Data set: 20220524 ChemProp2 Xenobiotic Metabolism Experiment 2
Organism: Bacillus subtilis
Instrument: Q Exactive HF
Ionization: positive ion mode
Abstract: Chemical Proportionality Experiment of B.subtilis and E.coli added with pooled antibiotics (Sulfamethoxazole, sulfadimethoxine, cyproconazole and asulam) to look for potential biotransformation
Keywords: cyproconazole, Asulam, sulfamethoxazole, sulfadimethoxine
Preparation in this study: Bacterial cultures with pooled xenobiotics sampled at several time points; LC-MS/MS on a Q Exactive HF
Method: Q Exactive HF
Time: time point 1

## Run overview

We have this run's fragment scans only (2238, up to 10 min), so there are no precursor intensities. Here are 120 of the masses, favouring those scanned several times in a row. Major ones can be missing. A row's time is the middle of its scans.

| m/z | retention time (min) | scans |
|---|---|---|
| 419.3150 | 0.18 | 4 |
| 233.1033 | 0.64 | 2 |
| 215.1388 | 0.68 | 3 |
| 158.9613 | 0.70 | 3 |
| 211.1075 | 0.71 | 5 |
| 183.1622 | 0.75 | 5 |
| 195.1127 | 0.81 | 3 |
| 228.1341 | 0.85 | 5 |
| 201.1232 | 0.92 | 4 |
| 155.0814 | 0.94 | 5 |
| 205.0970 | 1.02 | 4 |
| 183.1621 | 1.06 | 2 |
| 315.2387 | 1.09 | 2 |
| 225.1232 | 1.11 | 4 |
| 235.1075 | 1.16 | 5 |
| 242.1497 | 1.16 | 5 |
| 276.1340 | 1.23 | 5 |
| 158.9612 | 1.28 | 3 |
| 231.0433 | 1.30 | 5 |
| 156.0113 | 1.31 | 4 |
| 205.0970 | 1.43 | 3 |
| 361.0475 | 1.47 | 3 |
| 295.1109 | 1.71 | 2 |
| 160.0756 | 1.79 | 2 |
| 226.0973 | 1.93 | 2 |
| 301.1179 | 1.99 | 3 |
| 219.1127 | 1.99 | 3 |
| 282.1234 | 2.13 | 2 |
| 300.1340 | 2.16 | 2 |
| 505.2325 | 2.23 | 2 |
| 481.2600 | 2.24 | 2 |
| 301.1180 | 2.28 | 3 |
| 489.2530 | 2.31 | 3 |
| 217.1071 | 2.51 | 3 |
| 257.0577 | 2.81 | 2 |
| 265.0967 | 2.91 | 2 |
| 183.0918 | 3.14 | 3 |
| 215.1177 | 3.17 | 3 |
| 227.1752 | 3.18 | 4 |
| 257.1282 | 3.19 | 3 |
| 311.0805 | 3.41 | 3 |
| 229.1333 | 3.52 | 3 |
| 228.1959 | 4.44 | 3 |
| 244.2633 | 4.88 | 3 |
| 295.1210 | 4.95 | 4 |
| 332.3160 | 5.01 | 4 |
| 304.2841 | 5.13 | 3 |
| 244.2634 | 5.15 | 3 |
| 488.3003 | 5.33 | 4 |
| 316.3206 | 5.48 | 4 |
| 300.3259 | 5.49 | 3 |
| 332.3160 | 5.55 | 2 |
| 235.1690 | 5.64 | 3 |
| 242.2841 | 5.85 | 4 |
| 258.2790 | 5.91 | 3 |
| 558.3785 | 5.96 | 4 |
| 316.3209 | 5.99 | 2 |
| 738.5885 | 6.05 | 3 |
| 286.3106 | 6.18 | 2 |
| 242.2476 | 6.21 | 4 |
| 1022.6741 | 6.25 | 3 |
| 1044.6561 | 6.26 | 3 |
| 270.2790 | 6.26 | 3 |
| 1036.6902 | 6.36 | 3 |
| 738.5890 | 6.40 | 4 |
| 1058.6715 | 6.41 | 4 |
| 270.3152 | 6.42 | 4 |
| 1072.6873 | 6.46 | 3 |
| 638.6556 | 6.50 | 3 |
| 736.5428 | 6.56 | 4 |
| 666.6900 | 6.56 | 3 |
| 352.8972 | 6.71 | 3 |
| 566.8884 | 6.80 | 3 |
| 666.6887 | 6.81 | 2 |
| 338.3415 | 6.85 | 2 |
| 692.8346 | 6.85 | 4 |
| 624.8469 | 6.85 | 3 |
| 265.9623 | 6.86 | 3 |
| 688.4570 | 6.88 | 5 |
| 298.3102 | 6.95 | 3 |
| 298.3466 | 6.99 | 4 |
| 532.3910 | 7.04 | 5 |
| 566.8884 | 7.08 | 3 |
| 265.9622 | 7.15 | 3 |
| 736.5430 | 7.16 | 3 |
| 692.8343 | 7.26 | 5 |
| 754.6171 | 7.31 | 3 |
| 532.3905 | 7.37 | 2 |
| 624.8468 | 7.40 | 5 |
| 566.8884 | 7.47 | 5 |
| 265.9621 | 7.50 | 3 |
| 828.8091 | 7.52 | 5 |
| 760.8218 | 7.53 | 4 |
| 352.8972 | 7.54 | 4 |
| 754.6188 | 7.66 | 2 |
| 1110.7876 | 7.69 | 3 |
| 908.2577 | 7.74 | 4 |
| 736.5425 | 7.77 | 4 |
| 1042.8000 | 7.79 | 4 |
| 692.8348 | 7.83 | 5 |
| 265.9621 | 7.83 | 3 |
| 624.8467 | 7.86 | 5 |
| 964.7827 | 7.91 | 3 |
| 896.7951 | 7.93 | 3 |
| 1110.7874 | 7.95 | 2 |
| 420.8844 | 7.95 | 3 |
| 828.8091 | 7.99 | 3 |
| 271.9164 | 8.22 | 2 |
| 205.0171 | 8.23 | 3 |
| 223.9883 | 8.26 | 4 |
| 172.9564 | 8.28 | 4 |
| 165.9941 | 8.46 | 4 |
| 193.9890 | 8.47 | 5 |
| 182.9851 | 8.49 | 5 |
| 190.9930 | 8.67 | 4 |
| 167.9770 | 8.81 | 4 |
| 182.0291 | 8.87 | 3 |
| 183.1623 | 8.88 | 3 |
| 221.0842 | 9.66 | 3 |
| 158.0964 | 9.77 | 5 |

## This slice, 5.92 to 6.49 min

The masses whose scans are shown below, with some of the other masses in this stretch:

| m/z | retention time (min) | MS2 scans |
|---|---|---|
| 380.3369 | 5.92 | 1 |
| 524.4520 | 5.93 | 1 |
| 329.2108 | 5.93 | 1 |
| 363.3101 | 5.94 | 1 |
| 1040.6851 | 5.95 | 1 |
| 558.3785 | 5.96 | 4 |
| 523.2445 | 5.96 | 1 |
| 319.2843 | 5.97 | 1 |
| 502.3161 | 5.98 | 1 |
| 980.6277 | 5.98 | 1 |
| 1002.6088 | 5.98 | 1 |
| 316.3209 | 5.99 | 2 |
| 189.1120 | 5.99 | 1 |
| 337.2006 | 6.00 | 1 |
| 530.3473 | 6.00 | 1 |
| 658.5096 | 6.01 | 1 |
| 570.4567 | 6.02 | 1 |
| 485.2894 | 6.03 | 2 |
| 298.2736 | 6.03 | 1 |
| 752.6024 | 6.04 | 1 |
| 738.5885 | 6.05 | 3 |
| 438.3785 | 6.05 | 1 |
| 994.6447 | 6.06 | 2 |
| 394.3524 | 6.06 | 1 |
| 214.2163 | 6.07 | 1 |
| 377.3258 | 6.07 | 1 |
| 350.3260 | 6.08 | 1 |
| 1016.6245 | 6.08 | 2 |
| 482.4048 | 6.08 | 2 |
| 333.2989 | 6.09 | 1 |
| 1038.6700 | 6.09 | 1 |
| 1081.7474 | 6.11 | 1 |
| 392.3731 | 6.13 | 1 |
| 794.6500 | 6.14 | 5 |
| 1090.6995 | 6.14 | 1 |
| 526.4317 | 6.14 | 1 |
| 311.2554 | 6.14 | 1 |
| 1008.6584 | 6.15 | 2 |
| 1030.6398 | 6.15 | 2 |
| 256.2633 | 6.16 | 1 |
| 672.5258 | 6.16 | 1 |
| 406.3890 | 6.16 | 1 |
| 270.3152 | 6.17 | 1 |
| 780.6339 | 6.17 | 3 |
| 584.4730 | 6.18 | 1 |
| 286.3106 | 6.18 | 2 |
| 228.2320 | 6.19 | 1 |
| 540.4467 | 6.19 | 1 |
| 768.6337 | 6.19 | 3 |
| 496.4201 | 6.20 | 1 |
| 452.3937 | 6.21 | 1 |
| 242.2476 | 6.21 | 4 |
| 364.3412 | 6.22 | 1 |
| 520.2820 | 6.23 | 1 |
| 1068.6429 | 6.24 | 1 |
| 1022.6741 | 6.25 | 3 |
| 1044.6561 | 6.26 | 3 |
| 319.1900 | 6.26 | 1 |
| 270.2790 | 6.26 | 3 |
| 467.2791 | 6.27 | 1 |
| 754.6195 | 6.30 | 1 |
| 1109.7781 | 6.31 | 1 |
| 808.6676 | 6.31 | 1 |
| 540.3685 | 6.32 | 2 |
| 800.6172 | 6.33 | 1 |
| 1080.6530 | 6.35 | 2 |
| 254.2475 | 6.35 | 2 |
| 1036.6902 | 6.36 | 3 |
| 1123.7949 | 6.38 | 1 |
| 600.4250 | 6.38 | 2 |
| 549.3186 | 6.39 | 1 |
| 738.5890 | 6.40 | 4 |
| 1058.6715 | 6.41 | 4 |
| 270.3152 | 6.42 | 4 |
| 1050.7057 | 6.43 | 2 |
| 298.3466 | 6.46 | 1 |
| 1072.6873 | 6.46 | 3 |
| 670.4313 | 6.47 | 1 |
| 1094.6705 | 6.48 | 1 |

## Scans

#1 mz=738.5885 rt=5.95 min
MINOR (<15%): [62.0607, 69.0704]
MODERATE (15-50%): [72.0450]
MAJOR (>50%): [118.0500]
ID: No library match. No formula scored well. Small ions: 118.0500 C4H8NO3+, 69.0704 C5H9+.

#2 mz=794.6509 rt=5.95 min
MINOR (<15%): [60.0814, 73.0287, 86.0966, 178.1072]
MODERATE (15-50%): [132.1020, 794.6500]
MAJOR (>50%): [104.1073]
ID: Best ion formula, uncertain: C47H88NO8+.
Peak formulas, by exact mass: m/z 60.0814 C3H10N+; m/z 73.0287 C3H5O2+; m/z 86.0966 C5H12N+; m/z 104.1073 C5H14NO+; m/z 132.1020 C6H14NO2+; m/z 178.1072 C7H16NO4+; m/z 794.6500 precursor

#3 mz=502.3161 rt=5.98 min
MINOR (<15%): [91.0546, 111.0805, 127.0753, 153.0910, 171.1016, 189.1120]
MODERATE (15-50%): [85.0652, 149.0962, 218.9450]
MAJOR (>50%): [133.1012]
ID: Likely CCCc1ccc(C2OC(C(O)CO)C3OC(c4ccc(CCC)cc4)OC(CCC)C3O2)cc1 (C29H40O6, [M+NH4]+). Likely class: Benzene and substituted derivatives.
Candidates for C29H40O6 [M+NH4]+, with the chance of each: CCCc1ccc(C2OC(C(O)CO)C3OC(c4ccc(CCC)cc4)OC(CCC)C3O2)cc1 78%; other 22%
Peak formulas, by exact mass: m/z 85.0652 C5H9O+; m/z 91.0546 C7H7+ benzyl/tropylium; m/z 111.0805 C7H11O+; m/z 127.0753 C7H11O2+; m/z 133.1012 C10H13+; m/z 149.0962 C10H13O+; m/z 153.0910 C9H13O2+; m/z 171.1016 C9H15O3+; m/z 189.1120 C9H17O4+

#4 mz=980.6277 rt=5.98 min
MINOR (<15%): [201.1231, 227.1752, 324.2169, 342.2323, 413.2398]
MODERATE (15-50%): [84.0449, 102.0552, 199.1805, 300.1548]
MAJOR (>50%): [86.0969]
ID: Level 3: related to the [M+H]+ ion of Surfactin A, CC(C)CCCCCCCC1CC(=O)NC(CCC(=O)O)C(=O)NC(CC(C)C)C(=O)NC(CC(C)C)C(=O)NC(C(C)C)C(=O)NC(CC(=O)O)C(=O)NC(CC(C)C)C(=O)NC(CC(C)C)C(=O)O1, with -C2H4 (-28.0313 Da). Formula C49H85N7O13, [M+H]+. The formula is firmer than the structure.
Peak formulas, by exact mass: m/z 84.0449 C4H6NO+; m/z 86.0969 C5H12N+; m/z 102.0552 C4H8NO2+; m/z 199.1805 C11H23N2O+; m/z 201.1231 C9H17N2O3+; m/z 227.1752 C12H23N2O2+; m/z 300.1548 C13H22N3O5+; m/z 324.2169 C18H30NO4+

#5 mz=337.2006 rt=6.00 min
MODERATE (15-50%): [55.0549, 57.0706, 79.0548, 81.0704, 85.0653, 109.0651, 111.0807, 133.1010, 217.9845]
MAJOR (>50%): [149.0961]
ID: Ion C19H29O5+, likely [M+H]+ of C19H28O5; structure open.
Peak formulas, by exact mass: m/z 55.0549 C4H7+; m/z 57.0706 C4H9+; m/z 79.0548 C6H7+; m/z 81.0704 C6H9+; m/z 85.0653 C5H9O+; m/z 109.0651 C7H9O+; m/z 111.0807 C7H11O+; m/z 133.1010 C10H13+; m/z 149.0961 C10H13O+

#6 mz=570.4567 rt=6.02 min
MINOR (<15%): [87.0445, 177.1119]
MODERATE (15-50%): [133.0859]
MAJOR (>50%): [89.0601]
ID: Ion C29H64NO9+, likely [M+NH4]+ of C29H60O9; structure open. Likely class: Organooxygen compounds.
Candidates for C29H60O9 [M+NH4]+, with the chance of each: CCCCCCCCCCCC(C)OCCOCCOCCOCCOCCOCCOCCOCCO 26%; CCCCCCCCCCCCCOCCOCCOCCOCCOCCOCCOCCOCCO 14%; CCCCCCCCCCC(CC)OCCOCCOCCOCCOCCOCCOCCOCCO (in silico) 4%; CCCCCCC(CCCCCC)OCCOCCOCCOCCOCCOCCOCCOCCO (in silico) 3%; other 53%
Peak formulas, by exact mass: m/z 87.0445 C4H7O2+; m/z 89.0601 C4H9O2+; m/z 133.0859 C6H13O3+; m/z 177.1119 C8H17O4+

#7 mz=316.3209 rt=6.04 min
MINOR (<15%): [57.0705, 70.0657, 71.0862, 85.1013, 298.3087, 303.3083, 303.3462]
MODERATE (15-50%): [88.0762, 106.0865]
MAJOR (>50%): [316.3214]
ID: The ion is C19H42NO2+.
Peak formulas, by exact mass: m/z 57.0705 C4H9+; m/z 71.0862 C5H11+; m/z 85.1013 C6H13+; m/z 316.3214 precursor

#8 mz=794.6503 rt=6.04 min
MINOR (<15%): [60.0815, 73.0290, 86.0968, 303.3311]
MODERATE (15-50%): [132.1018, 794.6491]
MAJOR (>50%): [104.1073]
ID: Best ion formula, uncertain: C47H88NO8+.
Peak formulas, by exact mass: m/z 60.0815 C3H10N+; m/z 73.0290 C3H5O2+; m/z 86.0968 C5H12N+; m/z 104.1073 C5H14NO+; m/z 132.1018 C6H14NO2+; m/z 794.6491 precursor

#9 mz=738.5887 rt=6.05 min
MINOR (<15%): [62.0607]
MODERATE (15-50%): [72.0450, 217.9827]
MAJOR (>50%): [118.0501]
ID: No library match. Ranked ion formulas (unconfirmed): C43H80NO8+ 0.50. Small ions: 118.0501 C4H8NO3+, 72.0450 C3H6NO+.

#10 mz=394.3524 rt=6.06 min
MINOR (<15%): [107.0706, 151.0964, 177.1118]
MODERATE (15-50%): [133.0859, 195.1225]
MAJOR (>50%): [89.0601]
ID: Ion C21H48NO5+, likely [M+NH4]+ of C21H44O5; structure open.
Candidates for C21H44O5 [M+NH4]+, with the chance of each: 2-[2-[2-(2-tridecoxyethoxy)ethoxy]ethoxy]ethanol, CCCCCCCCCCCCCOCCOCCOCCOCCO 13%; 2-[2-[2-(2-tridecan-7-yloxyethoxy)ethoxy]ethoxy]ethanol, CCCCCCC(CCCCCC)OCCOCCOCCOCCO 6%; CCCCCCCCCCCC(C)OCCOCCOCCOCCO (in silico) 4%; other 77%
Peak formulas, by exact mass: m/z 107.0706 C4H11O3+; m/z 151.0964 C6H15O4+; m/z 195.1225 C8H19O5+

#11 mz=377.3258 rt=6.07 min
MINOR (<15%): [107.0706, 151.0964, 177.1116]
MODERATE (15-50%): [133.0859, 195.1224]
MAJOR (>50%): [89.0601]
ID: Comes out with scan 10, and the two masses fit one molecule, C21H44O5, as [M+NH4]+ there and [M+H]+ here. Tentatively 2-[2-[2-(2-tridecoxyethoxy)ethoxy]ethoxy]ethanol, CCCCCCCCCCCCCOCCOCCOCCOCCO or a related isomer (C21H44O5, [M+H]+). Likely class: Organooxygen compounds.
Peak formulas, by exact mass: m/z 107.0706 C4H11O3+; m/z 151.0964 C6H15O4+; m/z 195.1224 C8H19O5+

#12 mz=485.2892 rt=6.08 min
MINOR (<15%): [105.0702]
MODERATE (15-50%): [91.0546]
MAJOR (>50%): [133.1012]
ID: Comes out with scan 3, and together they fit one molecule, C29H40O6, as [M+NH4]+ there and [M+H]+ here. Likely CCCc1ccc(C2OC(C(O)CO)C3OC(c4ccc(CCC)cc4)OC(CCC)C3O2)cc1 (C29H40O6, [M+H]+).
Candidates for C29H40O6 [M+H]+, with the chance of each: CCCc1ccc(C2OC(C(O)CO)C3OC(c4ccc(CCC)cc4)OC(CCC)C3O2)cc1 87%; other 13%
Peak formulas, by exact mass: m/z 91.0546 C7H7+ benzyl/tropylium; m/z 105.0702 C8H9+; m/z 133.1012 C10H13+

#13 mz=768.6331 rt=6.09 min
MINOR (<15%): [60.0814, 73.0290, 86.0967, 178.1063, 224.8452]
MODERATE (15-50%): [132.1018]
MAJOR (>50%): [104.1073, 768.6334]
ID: Best ion formula, uncertain: C45H86NO8+.
Peak formulas, by exact mass: m/z 60.0814 C3H10N+; m/z 73.0290 C3H5O2+; m/z 86.0967 C5H12N+; m/z 104.1073 C5H14NO+; m/z 132.1018 C6H14NO2+; m/z 768.6334 precursor

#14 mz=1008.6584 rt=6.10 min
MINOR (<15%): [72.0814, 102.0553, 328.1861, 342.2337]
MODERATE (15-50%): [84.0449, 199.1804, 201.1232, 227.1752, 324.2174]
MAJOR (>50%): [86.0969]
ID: Ion C51H90N7O13+, likely [M+H]+ of C51H89N7O13; structure open.
Peak formulas, by exact mass: m/z 72.0814 C4H10N+; m/z 84.0449 C4H6NO+; m/z 86.0969 C5H12N+; m/z 102.0553 C4H8NO2+; m/z 199.1804 C11H23N2O+; m/z 201.1232 C9H17N2O3+; m/z 227.1752 C12H23N2O2+; m/z 324.2174 C18H30NO4+; m/z 328.1861 C15H26N3O5+; m/z 342.2337 C26H30+•

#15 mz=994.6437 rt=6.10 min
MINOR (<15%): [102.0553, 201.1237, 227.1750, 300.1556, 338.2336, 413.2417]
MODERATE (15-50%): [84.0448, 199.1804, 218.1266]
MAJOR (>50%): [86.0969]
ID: Ion C50H88N7O13+, likely [M+H]+ of C50H87N7O13; structure open.
Candidates for C50H87N7O13 [M+H]+, with the chance of each: CC(C)CCCCCCCCC1CC(=O)NC(CCC(=O)O)C(=O)NC(CC(C)C)C(=O)NC(CC(C)C)C(=O)NC(C)C(=O)NC(CC(=O)O)C(=O)NC(CC(C)C)C(=O)NC(CC(C)C)C(=O)O1 (in silico) 8%; CCCCCCCCCCCC1CC(=O)NC(CCC(=O)O)C(=O)NC(CC(C)C)C(=O)NC(CC(C)C)C(=O)NC(C)C(=O)NC(CC(=O)O)C(=O)NC(CC(C)C)C(=O)NC(CC(C)C)C(=O)O1 (in silico) 3%; other 89%
Peak formulas, by exact mass: m/z 84.0448 C4H6NO+; m/z 86.0969 C5H12N+; m/z 102.0553 C4H8NO2+; m/z 199.1804 C11H23N2O+; m/z 201.1237 C9H17N2O3+; m/z 227.1750 C12H23N2O2+; m/z 300.1556 C13H22N3O5+

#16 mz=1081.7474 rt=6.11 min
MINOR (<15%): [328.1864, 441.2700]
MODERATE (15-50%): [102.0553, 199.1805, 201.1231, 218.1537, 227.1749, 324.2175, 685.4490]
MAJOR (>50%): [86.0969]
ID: Ion C55H101N8O13+, likely [M+NH4]+ of C55H97N7O13; structure open.
Peak formulas, by exact mass: m/z 86.0969 C5H12N+; m/z 102.0553 C4H8NO2+; m/z 199.1805 C11H23N2O+; m/z 201.1231 C9H17N2O3+; m/z 218.1537 C14H20NO+; m/z 227.1749 C12H23N2O2+; m/z 328.1864 C15H26N3O5+

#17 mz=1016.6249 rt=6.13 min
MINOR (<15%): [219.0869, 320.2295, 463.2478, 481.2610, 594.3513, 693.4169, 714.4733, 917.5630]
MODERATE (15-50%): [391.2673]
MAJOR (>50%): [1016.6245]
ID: Appears at about the same time as scan 15, and together they fit one molecule, C50H87N7O13, as [M+H]+ there and [M+Na]+ here. Tentatively CC(C)CCCCCCCC1CC(=O)NC(CCC(=O)O)C(=O)NC(CC(C)C)C(=O)NC(CC(C)C)C(=O)NC(C(C)C)C(=O)NC(CC(=O)O)C(=O)NC(CC(C)C)C(=O)NC(C(C)C)C(=O)O1 or a related isomer (C50H87N7O13, [M+Na]+). Likely class: Peptidomimetics.
Candidates for C50H87N7O13 [M+Na]+, with the chance of each: CC(C)CCCCCCCC1CC(=O)NC(CCC(=O)O)C(=O)NC(CC(C)C)C(=O)NC(CC(C)C)C(=O)NC(C(C)C)C(=O)NC(CC(=O)O)C(=O)NC(CC(C)C)C(=O)NC(C(C)C)C(=O)O1 43%; CCC(C)CCCCCCC1CC(=O)NC(CCC(=O)O)C(=O)NC(CC(C)C)C(=O)NC(CC(C)C)C(=O)NC(C(C)C)C(=O)NC(CC(=O)O)C(=O)NC(CC(C)C)C(=O)NC(C(C)C)C(=O)O1 6%; other 51%
Peak formulas, by exact mass: m/z 320.2295 C13H30N5O4+; m/z 917.5630 C47H77N6O12+; m/z 1016.6245 precursor

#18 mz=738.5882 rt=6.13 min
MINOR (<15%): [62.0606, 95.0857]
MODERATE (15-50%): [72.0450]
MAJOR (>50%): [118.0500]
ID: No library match. No formula scored well. Small ions: 118.0500 C4H8NO3+, 62.0606 C2H8NO+.

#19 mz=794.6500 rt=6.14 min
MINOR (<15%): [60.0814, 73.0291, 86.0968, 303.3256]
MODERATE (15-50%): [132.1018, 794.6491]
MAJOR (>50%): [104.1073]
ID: Best ion formula, uncertain: C47H88NO8+.
Peak formulas, by exact mass: m/z 60.0814 C3H10N+; m/z 73.0291 C3H5O2+; m/z 86.0968 C5H12N+; m/z 104.1073 C5H14NO+; m/z 132.1018 C6H14NO2+; m/z 794.6491 precursor

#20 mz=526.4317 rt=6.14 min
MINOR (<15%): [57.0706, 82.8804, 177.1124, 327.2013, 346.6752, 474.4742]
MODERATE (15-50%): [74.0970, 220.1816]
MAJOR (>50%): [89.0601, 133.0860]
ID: The ion is C27H60NO8+. Likely class: Organooxygen compounds.
Peak formulas, by exact mass: m/z 57.0706 C4H9+; m/z 220.1816 C15H24O+•; m/z 327.2013 C14H31O8+

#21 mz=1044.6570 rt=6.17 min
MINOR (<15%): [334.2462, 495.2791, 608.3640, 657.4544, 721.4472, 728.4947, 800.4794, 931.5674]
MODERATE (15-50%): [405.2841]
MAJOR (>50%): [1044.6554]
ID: Tentatively [Ile4]Surfactin, CCC(C)C1NC(=O)C(CC(C)C)NC(=O)C(CC(C)C)NC(=O)C(CCC(=O)O)NC(=O)CC(CCCCCCCC(C)C)OC(=O)C(CC(C)C)NC(=O)C(CC(C)C)NC(=O)C(CC(=O)O)NC1=O or a related isomer (C52H91N7O13, [M+Na]+). Likely class: Peptidomimetics.
Peak formulas, by exact mass: m/z 931.5674 C49H79N4O13+; m/z 1044.6554 precursor

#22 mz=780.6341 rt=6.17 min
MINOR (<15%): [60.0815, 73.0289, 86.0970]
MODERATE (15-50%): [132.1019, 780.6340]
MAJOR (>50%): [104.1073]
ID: Ion C46H86NO8+, likely [M]+ of C46H86NO8; structure open.
Peak formulas, by exact mass: m/z 60.0815 C3H10N+; m/z 73.0289 C3H5O2+; m/z 86.0970 C5H12N+; m/z 104.1073 C5H14NO+; m/z 132.1019 C6H14NO2+; m/z 780.6340 precursor

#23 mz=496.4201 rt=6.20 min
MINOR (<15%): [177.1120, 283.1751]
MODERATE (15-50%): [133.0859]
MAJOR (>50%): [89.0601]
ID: Ion C26H58NO7+, likely [M+NH4]+ of C26H54O7; structure open.
Peak formulas, by exact mass: m/z 283.1751 C12H27O7+

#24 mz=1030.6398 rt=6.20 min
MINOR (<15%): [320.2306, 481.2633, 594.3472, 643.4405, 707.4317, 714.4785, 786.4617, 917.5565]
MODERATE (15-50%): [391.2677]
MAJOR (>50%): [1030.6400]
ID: Elutes with scan 14, and the two masses fit one molecule, C51H89N7O13, as [M+H]+ there and [M+Na]+ here. The ion is then C51H89N7NaO13+.
Candidates for C51H89N7O13 [M+Na]+, with the chance of each: Surfactin A, CC(C)CCCCCCCC1CC(=O)NC(CCC(=O)O)C(=O)NC(CC(C)C)C(=O)NC(CC(C)C)C(=O)NC(C(C)C)C(=O)NC(CC(=O)O)C(=O)NC(CC(C)C)C(=O)NC(CC(C)C)C(=O)O1 25%; CCC(C)CCCCCCC1CC(=O)NC(CCC(=O)O)C(=O)NC(CC(C)C)C(=O)NC(CC(C)C)C(=O)NC(C(C)C)C(=O)NC(CC(=O)O)C(=O)NC(CC(C)C)C(=O)NC(C(C)CC)C(=O)O1 12%; CCC(C)C1NC(=O)C(CC(C)C)NC(=O)C(CC(=O)O)NC(=O)C(C(C)C)NC(=O)C(CC(C)C)NC(=O)C(CC(C)C)NC(=O)C(CCC(=O)O)NC(=O)CC(CCCCCCCC(C)C)OC1=O 11%; CCC(C)CCCCCCC1CC(=O)NC(CCC(=O)O)C(=O)NC(CC(C)C)C(=O)NC(CC(C)C)C(=O)NC(C(C)C)C(=O)NC(CC(=O)O)C(=O)NC(CC(C)C)C(=O)NC(CC(C)C)C(=O)O1 9%; Gageostatin C, CCC(C)CC(C)CCCC=CC(=O)NC(CCC(=O)O)C(=O)NC(CC(C)C)C(=O)NC(CC(C)C)C(=O)NC(C(=O)NC(CC(=O)O)C(=O)NC(CC(C)C)C(=O)NC(CC(C)C)C(=O)O)C(C)C 9%; other 34%
Peak formulas, by exact mass: m/z 320.2306 C16H31N3NaO2+; m/z 917.5565 C45H78N6NaO12+; m/z 1030.6400 precursor

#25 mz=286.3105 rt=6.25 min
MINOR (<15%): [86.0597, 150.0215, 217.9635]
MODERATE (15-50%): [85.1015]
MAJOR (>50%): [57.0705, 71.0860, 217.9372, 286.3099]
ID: The ion is C18H40NO+.
Peak formulas, by exact mass: m/z 57.0705 C4H9+; m/z 71.0860 C5H11+; m/z 85.1015 C6H13+; m/z 286.3099 precursor

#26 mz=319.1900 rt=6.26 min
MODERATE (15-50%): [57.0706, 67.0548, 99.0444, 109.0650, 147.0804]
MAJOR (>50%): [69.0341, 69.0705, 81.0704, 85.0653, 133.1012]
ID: Ion C19H27O4+, likely [M+H]+ of C19H26O4; structure open.
Peak formulas, by exact mass: m/z 57.0706 C4H9+; m/z 67.0548 C5H7+; m/z 69.0341 C4H5O+; m/z 69.0705 C5H9+; m/z 81.0704 C6H9+; m/z 85.0653 C5H9O+; m/z 99.0444 C5H7O2+; m/z 109.0650 C7H9O+; m/z 133.1012 C10H13+; m/z 147.0804 C10H11O+

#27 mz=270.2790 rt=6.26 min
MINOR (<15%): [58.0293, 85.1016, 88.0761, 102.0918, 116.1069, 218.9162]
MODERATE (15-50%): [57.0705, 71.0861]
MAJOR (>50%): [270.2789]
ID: Ion C17H36NO+, likely [M+H]+ of C17H35NO; structure open.
Candidates for C17H35NO [M+H]+, with the chance of each: N-hexadecylformamide, CCCCCCCCCCCCCCCCNC=O 6%; Capsi-amide, CC(=O)NCCCCCCCCCCCCC(C)C 6%; other 88%
Peak formulas, by exact mass: m/z 57.0705 C4H9+; m/z 58.0293 C2H4NO+; m/z 71.0861 C5H11+; m/z 85.1016 C6H13+; m/z 88.0761 C4H10NO+; m/z 102.0918 C5H12NO+; m/z 116.1069 C6H14NO+; m/z 270.2789 precursor

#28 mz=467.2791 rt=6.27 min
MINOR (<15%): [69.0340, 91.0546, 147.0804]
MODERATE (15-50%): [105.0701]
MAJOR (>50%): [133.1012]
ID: Best ion formula, uncertain: C29H39O5+.
Peak formulas, by exact mass: m/z 69.0340 C4H5O+; m/z 91.0546 C7H7+; m/z 105.0701 C8H9+; m/z 133.1012 C10H13+; m/z 147.0804 C10H11O+

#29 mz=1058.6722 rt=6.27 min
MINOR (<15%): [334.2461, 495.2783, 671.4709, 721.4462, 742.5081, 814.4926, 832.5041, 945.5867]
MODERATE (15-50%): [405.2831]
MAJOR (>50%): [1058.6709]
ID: Ion C53H93N7NaO13+, likely [M+Na]+ of C53H93N7O13; structure open.
Candidates for C53H93N7O13 [M+Na]+, with the chance of each: Surfactin C, CC(C)CCCCCCCCCC1CC(O)=NC(CCC(=O)O)C(O)=NC(CC(C)C)C(O)=NC(CC(C)C)C(O)=NC(C(C)C)C(O)=NC(CC(=O)O)C(O)=NC(CC(C)C)C(O)=NC(CC(C)C)C(=O)O1 18%; CC(C)CCCCCCCCCCC1OC(=O)C(CC(C)C)NC(=O)C(CC(C)C)NC(=O)C(CC(=O)O)NC(=O)C(C(C)C)NC(=O)C(CC(C)C)NC(=O)C(CC(C)C)NC(=O)C(CCC(=O)O)NC1=O 10%; CCCCCCCCCCCCC1CC(=O)NC(CCC(=O)O)C(=O)NC(CC(C)C)C(=O)NC(CC(C)C)C(=O)NC(C(C)C)C(=O)NC(CC(=O)O)C(=O)NC(CC(C)C)C(=O)NC(CC(C)C)C(=O)O1 4%; CCC(C)CCCCCCCC1CC(=O)NC(CCC(=O)OC)C(=O)NC(CC(C)C)C(=O)NC(CC(C)C)C(=O)NC(C(C)C)C(=O)NC(CC(=O)O)C(=O)NC(CC(C)C)C(=O)NC(CC(C)C)C(=O)O1 3%; other 65%
Peak formulas, by exact mass: m/z 945.5867 C47H82N6NaO12+; m/z 1058.6709 precursor

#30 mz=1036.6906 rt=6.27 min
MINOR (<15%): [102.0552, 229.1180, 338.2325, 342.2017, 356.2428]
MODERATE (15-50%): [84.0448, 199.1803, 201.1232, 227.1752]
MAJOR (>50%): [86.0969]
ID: Elutes with scan 29, and the two masses fit one molecule, C53H93N7O13, as [M+Na]+ there and [M+H]+ here. Tentatively Pumilacidin B, CC(C)CCCCCCCCCC1CC(=O)NC(CCC(=O)O)C(=O)NC(CC(C)C)C(=O)NC(CC(C)C)C(=O)NC(CC(C)C)C(=O)NC(CC(=O)O)C(=O)NC(CC(C)C)C(=O)NC(C(C)C)C(=O)O1 or a related isomer (C53H93N7O13, [M+H]+).
Peak formulas, by exact mass: m/z 84.0448 C4H6NO+; m/z 86.0969 C5H12N+; m/z 102.0552 C4H8NO2+; m/z 199.1803 C11H23N2O+; m/z 201.1232 C9H17N2O3+; m/z 227.1752 C12H23N2O2+; m/z 229.1180 C10H17N2O4+; m/z 338.2325 C19H32NO4+; m/z 356.2428 C19H34NO5+

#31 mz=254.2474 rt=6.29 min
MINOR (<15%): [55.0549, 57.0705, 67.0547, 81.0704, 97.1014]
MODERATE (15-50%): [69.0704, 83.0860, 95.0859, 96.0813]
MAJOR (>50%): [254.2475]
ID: The ion is C16H32NO+.
Peak formulas, by exact mass: m/z 55.0549 C4H7+; m/z 57.0705 C4H9+; m/z 67.0547 C5H7+; m/z 69.0704 C5H9+; m/z 81.0704 C6H9+; m/z 83.0860 C6H11+; m/z 95.0859 C7H11+; m/z 96.0813 C6H10N+; m/z 97.1014 C7H13+; m/z 254.2475 precursor

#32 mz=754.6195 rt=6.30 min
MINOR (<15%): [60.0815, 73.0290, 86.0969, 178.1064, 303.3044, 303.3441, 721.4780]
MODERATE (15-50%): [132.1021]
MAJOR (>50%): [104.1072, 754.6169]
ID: Best ion formula, uncertain: C44H84NO8+.
Peak formulas, by exact mass: m/z 60.0815 C3H10N+; m/z 73.0290 C3H5O2+; m/z 86.0969 C5H12N+; m/z 104.1072 C5H14NO+; m/z 132.1021 C6H14NO2+; m/z 303.3044 C22H39+; m/z 754.6169 precursor

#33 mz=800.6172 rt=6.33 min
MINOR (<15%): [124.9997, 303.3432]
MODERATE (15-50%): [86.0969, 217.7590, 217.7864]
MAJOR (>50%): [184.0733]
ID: The ion is best explained as C45H87NO8P+.
Peak formulas, by exact mass: m/z 86.0969 C5H12N+; m/z 124.9997 C2H6O4P+; m/z 184.0733 C5H15NO4P+

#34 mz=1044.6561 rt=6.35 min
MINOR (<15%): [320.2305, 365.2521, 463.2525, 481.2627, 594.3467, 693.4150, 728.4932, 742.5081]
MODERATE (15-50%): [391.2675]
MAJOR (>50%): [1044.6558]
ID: [M+Na]+ of C52H91N7O13. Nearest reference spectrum Surfactin B, CC(C)CCCCCCCCC1CC(=O)NC(CCC(=O)O)C(=O)NC(CC(C)C)C(=O)NC(CC(C)C)C(=O)NC(C(C)C)C(=O)NC(CC(=O)O)C(=O)NC(CC(C)C)C(=O)NC(CC(C)C)C(=O)O1; the fit is partial, so an isomer is as likely. Chain isomers are possible.

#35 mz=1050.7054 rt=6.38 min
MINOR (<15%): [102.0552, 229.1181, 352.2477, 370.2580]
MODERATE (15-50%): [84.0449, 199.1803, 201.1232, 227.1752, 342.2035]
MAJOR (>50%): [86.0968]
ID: Ion C54H96N7O13+, likely [M+H]+ of C54H95N7O13; structure open.
Candidates for C54H95N7O13 [M+H]+, with the chance of each: CC(C)CCCCCCCCCC1CC(=O)NC(CCC(=O)O)C(=O)NC(CC(C)C)C(=O)NC(CC(C)C)C(=O)NC(CC(C)C)C(=O)NC(CC(=O)O)C(=O)NC(CC(C)C)C(=O)NC(CC(C)C)C(=O)O1 (in silico) 19%; [Ile4,7]Surfactin, CCCCCCCCCCCCC1CC(=O)NC(CCC(=O)O)C(=O)NC(CC(C)C)C(=O)NC(CC(C)C)C(=O)NC(C(C)CC)C(=O)NC(CC(=O)O)C(=O)NC(CC(C)C)C(=O)NC(C(C)CC)C(=O)O1 3%; other 78%
Peak formulas, by exact mass: m/z 84.0449 C4H6NO+; m/z 86.0968 C5H12N+; m/z 102.0552 C4H8NO2+; m/z 199.1803 C11H23N2O+; m/z 201.1232 C9H17N2O3+; m/z 227.1752 C12H23N2O2+; m/z 229.1181 C10H17N2O4+; m/z 352.2477 C20H34NO4+

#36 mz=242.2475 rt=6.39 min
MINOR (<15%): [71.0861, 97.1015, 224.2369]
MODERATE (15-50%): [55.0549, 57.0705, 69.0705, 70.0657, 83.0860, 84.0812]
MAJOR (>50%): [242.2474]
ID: Ion C15H32NO+, likely [M+H]+ of C15H31NO; structure open.
Peak formulas, by exact mass: m/z 55.0549 C4H7+; m/z 57.0705 C4H9+; m/z 69.0705 C5H9+; m/z 70.0657 C4H8N+; m/z 71.0861 C5H11+; m/z 83.0860 C6H11+; m/z 84.0812 C5H10N+; m/z 97.1015 C7H13+; m/z 224.2369 C15H30N+ (loss of H2O); m/z 242.2474 precursor

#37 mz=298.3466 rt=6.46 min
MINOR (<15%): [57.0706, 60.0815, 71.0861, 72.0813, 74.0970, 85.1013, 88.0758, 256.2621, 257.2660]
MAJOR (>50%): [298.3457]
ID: The ion is C20H44N+.
Peak formulas, by exact mass: m/z 57.0706 C4H9+; m/z 60.0815 C3H10N+; m/z 71.0861 C5H11+; m/z 72.0813 C4H10N+; m/z 74.0970 C4H12N+; m/z 85.1013 C6H13+; m/z 298.3457 precursor

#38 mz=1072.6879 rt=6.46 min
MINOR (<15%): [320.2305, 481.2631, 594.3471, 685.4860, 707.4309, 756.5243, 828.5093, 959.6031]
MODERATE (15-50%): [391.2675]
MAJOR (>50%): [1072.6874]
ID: Comes out with scan 35, and the two masses fit one molecule, C54H95N7O13, as [M+H]+ there and [M+Na]+ here. Surfactin D, CC(C)CCCCCCCCCCC1CC(=O)NC(CCC(=O)O)C(=O)NC(CC(C)C)C(=O)NC(CC(C)C)C(=O)NC(C(C)C)C(=O)NC(CC(=O)O)C(=O)NC(CC(C)C)C(=O)NC(CC(C)C)C(=O)O1 or a close isomer (C54H95N7O13, [M+Na]+). Likely class: Peptidomimetics.
Candidates for C54H95N7O13 [M+Na]+, with the chance of each: Surfactin D, CC(C)CCCCCCCCCCC1CC(=O)NC(CCC(=O)O)C(=O)NC(CC(C)C)C(=O)NC(CC(C)C)C(=O)NC(C(C)C)C(=O)NC(CC(=O)O)C(=O)NC(CC(C)C)C(=O)NC(CC(C)C)C(=O)O1 35%; CCC(C)CCCCCCCCC1CC(=O)NC(CCC(=O)OC)C(=O)NC(CC(C)C)C(=O)NC(CC(C)C)C(=O)NC(C(C)C)C(=O)NC(CC(=O)O)C(=O)NC(CC(C)C)C(=O)NC(CC(C)C)C(=O)O1 9%; CCCC1NC(=O)C(CCC(=O)O)NC(=O)CC(CCCCCCCCCCCC(C)C)OC(=O)C(C(C)C)NC(=O)C(CC(C)C)NC(=O)C(CC(=O)O)NC(=O)C(CC(C)C)NC(=O)C(CC(C)C)NC1=O 7%; CCC(C)C1NC(=O)C(CC(C)C)NC(=O)C(CC(=O)O)NC(=O)C(C(C)C)NC(=O)C(CC(C)C)NC(=O)C(CC(C)C)NC(=O)C(CCC(=O)O)NC(=O)CC(CCCCCCCCCCC(C)C)OC1=O (in silico) 4%; CCC(C)CCCCCCCCC1CC(=O)NC(CCC(=O)OC)C(=O)NC(CC(C)C)C(=O)NC(CC(C)C)C(=O)NC(C(C)C)C(=O)NC(CC(=O)O)C(=O)NC(CC(C)C)C(=O)NC(C(C)CC)C(=O)O1 4%; other 41%
Peak formulas, by exact mass: m/z 959.6031 C48H84N6NaO12+; m/z 1072.6874 precursor

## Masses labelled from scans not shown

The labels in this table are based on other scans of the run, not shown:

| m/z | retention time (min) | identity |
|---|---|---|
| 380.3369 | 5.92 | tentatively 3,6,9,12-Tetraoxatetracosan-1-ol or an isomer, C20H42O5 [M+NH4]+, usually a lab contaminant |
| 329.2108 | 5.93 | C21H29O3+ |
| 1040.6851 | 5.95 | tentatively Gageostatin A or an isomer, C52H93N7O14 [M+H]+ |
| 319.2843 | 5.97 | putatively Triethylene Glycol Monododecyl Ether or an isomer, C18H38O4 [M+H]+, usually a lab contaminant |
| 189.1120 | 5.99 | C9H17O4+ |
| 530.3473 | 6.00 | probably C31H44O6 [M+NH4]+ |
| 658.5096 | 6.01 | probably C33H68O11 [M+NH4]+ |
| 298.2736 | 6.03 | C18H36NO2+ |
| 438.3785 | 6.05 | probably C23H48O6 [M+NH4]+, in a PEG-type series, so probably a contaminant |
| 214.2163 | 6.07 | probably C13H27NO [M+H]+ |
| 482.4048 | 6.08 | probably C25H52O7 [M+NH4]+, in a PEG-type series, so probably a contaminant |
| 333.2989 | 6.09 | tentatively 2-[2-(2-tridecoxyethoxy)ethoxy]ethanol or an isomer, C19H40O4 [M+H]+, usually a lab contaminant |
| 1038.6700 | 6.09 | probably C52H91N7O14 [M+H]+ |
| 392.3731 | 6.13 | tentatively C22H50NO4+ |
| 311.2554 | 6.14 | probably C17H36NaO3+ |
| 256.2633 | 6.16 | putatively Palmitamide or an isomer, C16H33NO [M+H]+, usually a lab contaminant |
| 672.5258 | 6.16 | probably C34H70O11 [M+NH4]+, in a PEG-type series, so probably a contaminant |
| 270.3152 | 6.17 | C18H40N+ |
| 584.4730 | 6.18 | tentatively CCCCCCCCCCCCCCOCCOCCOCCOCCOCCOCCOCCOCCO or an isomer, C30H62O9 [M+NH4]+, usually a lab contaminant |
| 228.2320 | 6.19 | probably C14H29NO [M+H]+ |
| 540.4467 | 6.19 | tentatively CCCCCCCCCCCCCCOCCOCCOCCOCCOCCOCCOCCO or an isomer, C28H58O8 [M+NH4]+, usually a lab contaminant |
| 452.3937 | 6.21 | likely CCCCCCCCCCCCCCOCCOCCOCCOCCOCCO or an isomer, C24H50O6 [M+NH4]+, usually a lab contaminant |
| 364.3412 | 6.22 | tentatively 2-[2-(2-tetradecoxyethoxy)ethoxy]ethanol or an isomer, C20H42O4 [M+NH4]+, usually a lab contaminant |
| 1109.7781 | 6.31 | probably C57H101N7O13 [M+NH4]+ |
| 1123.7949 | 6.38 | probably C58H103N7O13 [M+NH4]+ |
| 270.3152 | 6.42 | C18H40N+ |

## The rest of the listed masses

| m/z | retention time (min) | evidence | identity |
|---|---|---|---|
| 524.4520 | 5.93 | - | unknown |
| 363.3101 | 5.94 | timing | probably [M+H]+ of the molecule that gives 380.3369 (tentatively 3,6,9,12-Tetraoxatetracosan-1-ol or an isomer), usually a lab contaminant |
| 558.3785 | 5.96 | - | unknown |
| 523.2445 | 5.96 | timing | probably [M+K]+ of the molecule that gives 485.2894 (C29H40O6) |
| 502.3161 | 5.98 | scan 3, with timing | probably [M+NH4]+ of the molecule that gives 485.2894 (C29H40O6) |
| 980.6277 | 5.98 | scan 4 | probably C49H85N7O13 [M+H]+ |
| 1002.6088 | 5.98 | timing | probably [M+Na]+ of the molecule that gives 980.6277 (C49H85N7O13) |
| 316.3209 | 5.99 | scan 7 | C19H42NO2+ |
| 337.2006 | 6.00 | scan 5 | probably C19H28O5 [M+H]+ |
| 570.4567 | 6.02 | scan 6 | probably C29H60O9 [M+NH4]+, in a PEG-type series, so probably a contaminant |
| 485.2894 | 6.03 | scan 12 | likely CCCc1ccc(C2OC(C(O)CO)C3OC(c4ccc(CCC)cc4)OC(CCC)C3O2)cc1, C29H40O6 [M+H]+ |
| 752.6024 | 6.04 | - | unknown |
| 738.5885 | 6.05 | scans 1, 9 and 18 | unknown |
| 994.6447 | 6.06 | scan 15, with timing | probably [M+H]+ of the molecule that gives 1016.6245 (C50H87N7O13) |
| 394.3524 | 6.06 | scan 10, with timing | probably [M+NH4]+ of the molecule that gives 377.3258 (C21H44O5), usually a lab contaminant |
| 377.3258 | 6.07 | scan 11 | tentatively 2-[2-[2-(2-tridecoxyethoxy)ethoxy]ethoxy]ethanol or an isomer, C21H44O5 [M+H]+, usually a lab contaminant |
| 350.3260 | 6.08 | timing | probably [M+NH4]+ of the molecule that gives 333.2989 (tentatively 2-[2-(2-tridecoxyethoxy)ethoxy]ethanol or an isomer), usually a lab contaminant |
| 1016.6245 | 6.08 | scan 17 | tentatively CC(C)CCCCCCCC1CC(=O)NC(CCC(=O)O)C(=O)NC(CC(C)C)C(=O)NC(CC(C)C)C(=O)NC(C(C)C)C(=O)NC(CC(=O)O)C(=O)NC(CC(C)C)C(=O)NC(C(C)C)C(=O)O1 or an isomer, C50H87N7O13 [M+Na]+ |
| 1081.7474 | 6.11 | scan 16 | probably C55H97N7O13 [M+NH4]+ |
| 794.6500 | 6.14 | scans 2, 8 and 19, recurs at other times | tentatively C47H88NO8+ (perhaps background, or a peak's tail) |
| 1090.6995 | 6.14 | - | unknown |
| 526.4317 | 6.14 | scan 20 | C27H60NO8+, in a PEG-type series, so probably a contaminant |
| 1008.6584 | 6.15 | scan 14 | probably C51H89N7O13 [M+H]+ |
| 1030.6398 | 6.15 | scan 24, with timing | probably [M+Na]+ of the molecule that gives 1008.6584 (C51H89N7O13) |
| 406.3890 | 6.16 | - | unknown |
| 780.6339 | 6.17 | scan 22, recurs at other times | probably C46H86NO8 [M]+ (perhaps background, or a peak's tail) |
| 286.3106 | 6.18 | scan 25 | C18H40NO+ |
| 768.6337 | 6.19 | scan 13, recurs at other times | tentatively C45H86NO8+ (perhaps background, or a peak's tail) |
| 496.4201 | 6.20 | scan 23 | probably C26H54O7 [M+NH4]+, in a PEG-type series, so probably a contaminant |
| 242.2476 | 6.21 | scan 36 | probably C15H31NO [M+H]+ |
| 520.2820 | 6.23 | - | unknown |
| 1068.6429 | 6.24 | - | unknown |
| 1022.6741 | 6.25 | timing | probably [M+H]+ of the molecule that gives 1044.6561 (tentatively [Ile4]Surfactin or an isomer) |
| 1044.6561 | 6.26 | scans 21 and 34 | tentatively [Ile4]Surfactin or an isomer, C52H91N7O13 [M+Na]+ |
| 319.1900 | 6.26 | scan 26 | probably C19H26O4 [M+H]+ |
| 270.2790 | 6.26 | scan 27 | probably C17H35NO [M+H]+ |
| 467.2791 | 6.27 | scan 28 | tentatively C29H39O5+ |
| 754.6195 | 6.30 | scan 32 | tentatively C44H84NO8+ |
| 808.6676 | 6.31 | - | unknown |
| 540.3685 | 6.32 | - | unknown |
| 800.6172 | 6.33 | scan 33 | C45H87NO8P+ |
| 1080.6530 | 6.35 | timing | probably [M+2Na-H]+ of the molecule that gives 1036.6902 (tentatively Pumilacidin B or an isomer) |
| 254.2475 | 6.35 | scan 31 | C16H32NO+ |
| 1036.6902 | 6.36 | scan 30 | tentatively Pumilacidin B or an isomer, C53H93N7O13 [M+H]+ |
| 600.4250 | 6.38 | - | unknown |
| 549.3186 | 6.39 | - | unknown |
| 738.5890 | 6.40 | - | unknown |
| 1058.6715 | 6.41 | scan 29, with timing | probably [M+Na]+ of the molecule that gives 1036.6902 (tentatively Pumilacidin B or an isomer) |
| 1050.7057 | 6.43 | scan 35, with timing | probably [M+H]+ of the molecule that gives 1072.6873 (Surfactin D or an isomer) |
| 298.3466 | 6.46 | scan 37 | C20H44N+ |
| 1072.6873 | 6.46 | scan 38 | Surfactin D or an isomer, C54H95N7O13 [M+Na]+ |
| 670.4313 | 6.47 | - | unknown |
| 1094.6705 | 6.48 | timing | probably [M+2Na-H]+ of the molecule that gives 1072.6873 (Surfactin D or an isomer) |

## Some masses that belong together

- At 5.92 min, 2 masses probably come from one molecule, tentatively 3,6,9,12-Tetraoxatetracosan-1-ol or an isomer (C20H42O5), usually a lab contaminant: 380.3369 [M+NH4]+ and 363.3101 [M+H]+.
- At 5.98 min, 2 masses probably come from one molecule, C49H85N7O13: 980.6277 [M+H]+ and 1002.6088 [M+Na]+.
- At 6.03 min, 3 masses probably come from one molecule, likely CCCc1ccc(C2OC(C(O)CO)C3OC(c4ccc(CCC)cc4)OC(CCC)C3O2)cc1 (C29H40O6): 485.2894 [M+H]+, 502.3161 [M+NH4]+ and 523.2445 [M+K]+.
- At 6.07 min, 2 masses probably come from one molecule, tentatively 2-[2-[2-(2-tridecoxyethoxy)ethoxy]ethoxy]ethanol or an isomer (C21H44O5), usually a lab contaminant: 377.3258 [M+H]+ and 394.3524 [M+NH4]+.
- At 6.08 min, 2 masses probably come from one molecule, tentatively CC(C)CCCCCCCC1CC(=O)NC(CCC(=O)O)C(=O)NC(CC(C)C)C(=O)NC(CC(C)C)C(=O)NC(C(C)C)C(=O)NC(CC(=O)O)C(=O)NC(CC(C)C)C(=O)NC(C(C)C)C(=O)O1 or an isomer (C50H87N7O13): 1016.6245 [M+Na]+ and 994.6447 [M+H]+.
- At 6.09 min, 2 masses probably come from one molecule, tentatively 2-[2-(2-tridecoxyethoxy)ethoxy]ethanol or an isomer (C19H40O4), usually a lab contaminant: 333.2989 [M+H]+ and 350.3260 [M+NH4]+.
- At 6.15 min, 2 masses probably come from one molecule, C51H89N7O13: 1008.6584 [M+H]+ and 1030.6398 [M+Na]+.
- At 6.26 min, 2 masses probably come from one molecule, tentatively [Ile4]Surfactin or an isomer (C52H91N7O13): 1044.6561 [M+Na]+ and 1022.6741 [M+H]+.
- At 6.36 min, 3 masses probably come from one molecule, tentatively Pumilacidin B or an isomer (C53H93N7O13): 1036.6902 [M+H]+, 1058.6715 [M+Na]+ and 1080.6530 [M+2Na-H]+.
- At 6.46 min, 3 masses probably come from one molecule, Surfactin D or an isomer (C54H95N7O13): 1072.6873 [M+Na]+, 1050.7057 [M+H]+ and 1094.6705 [M+2Na-H]+.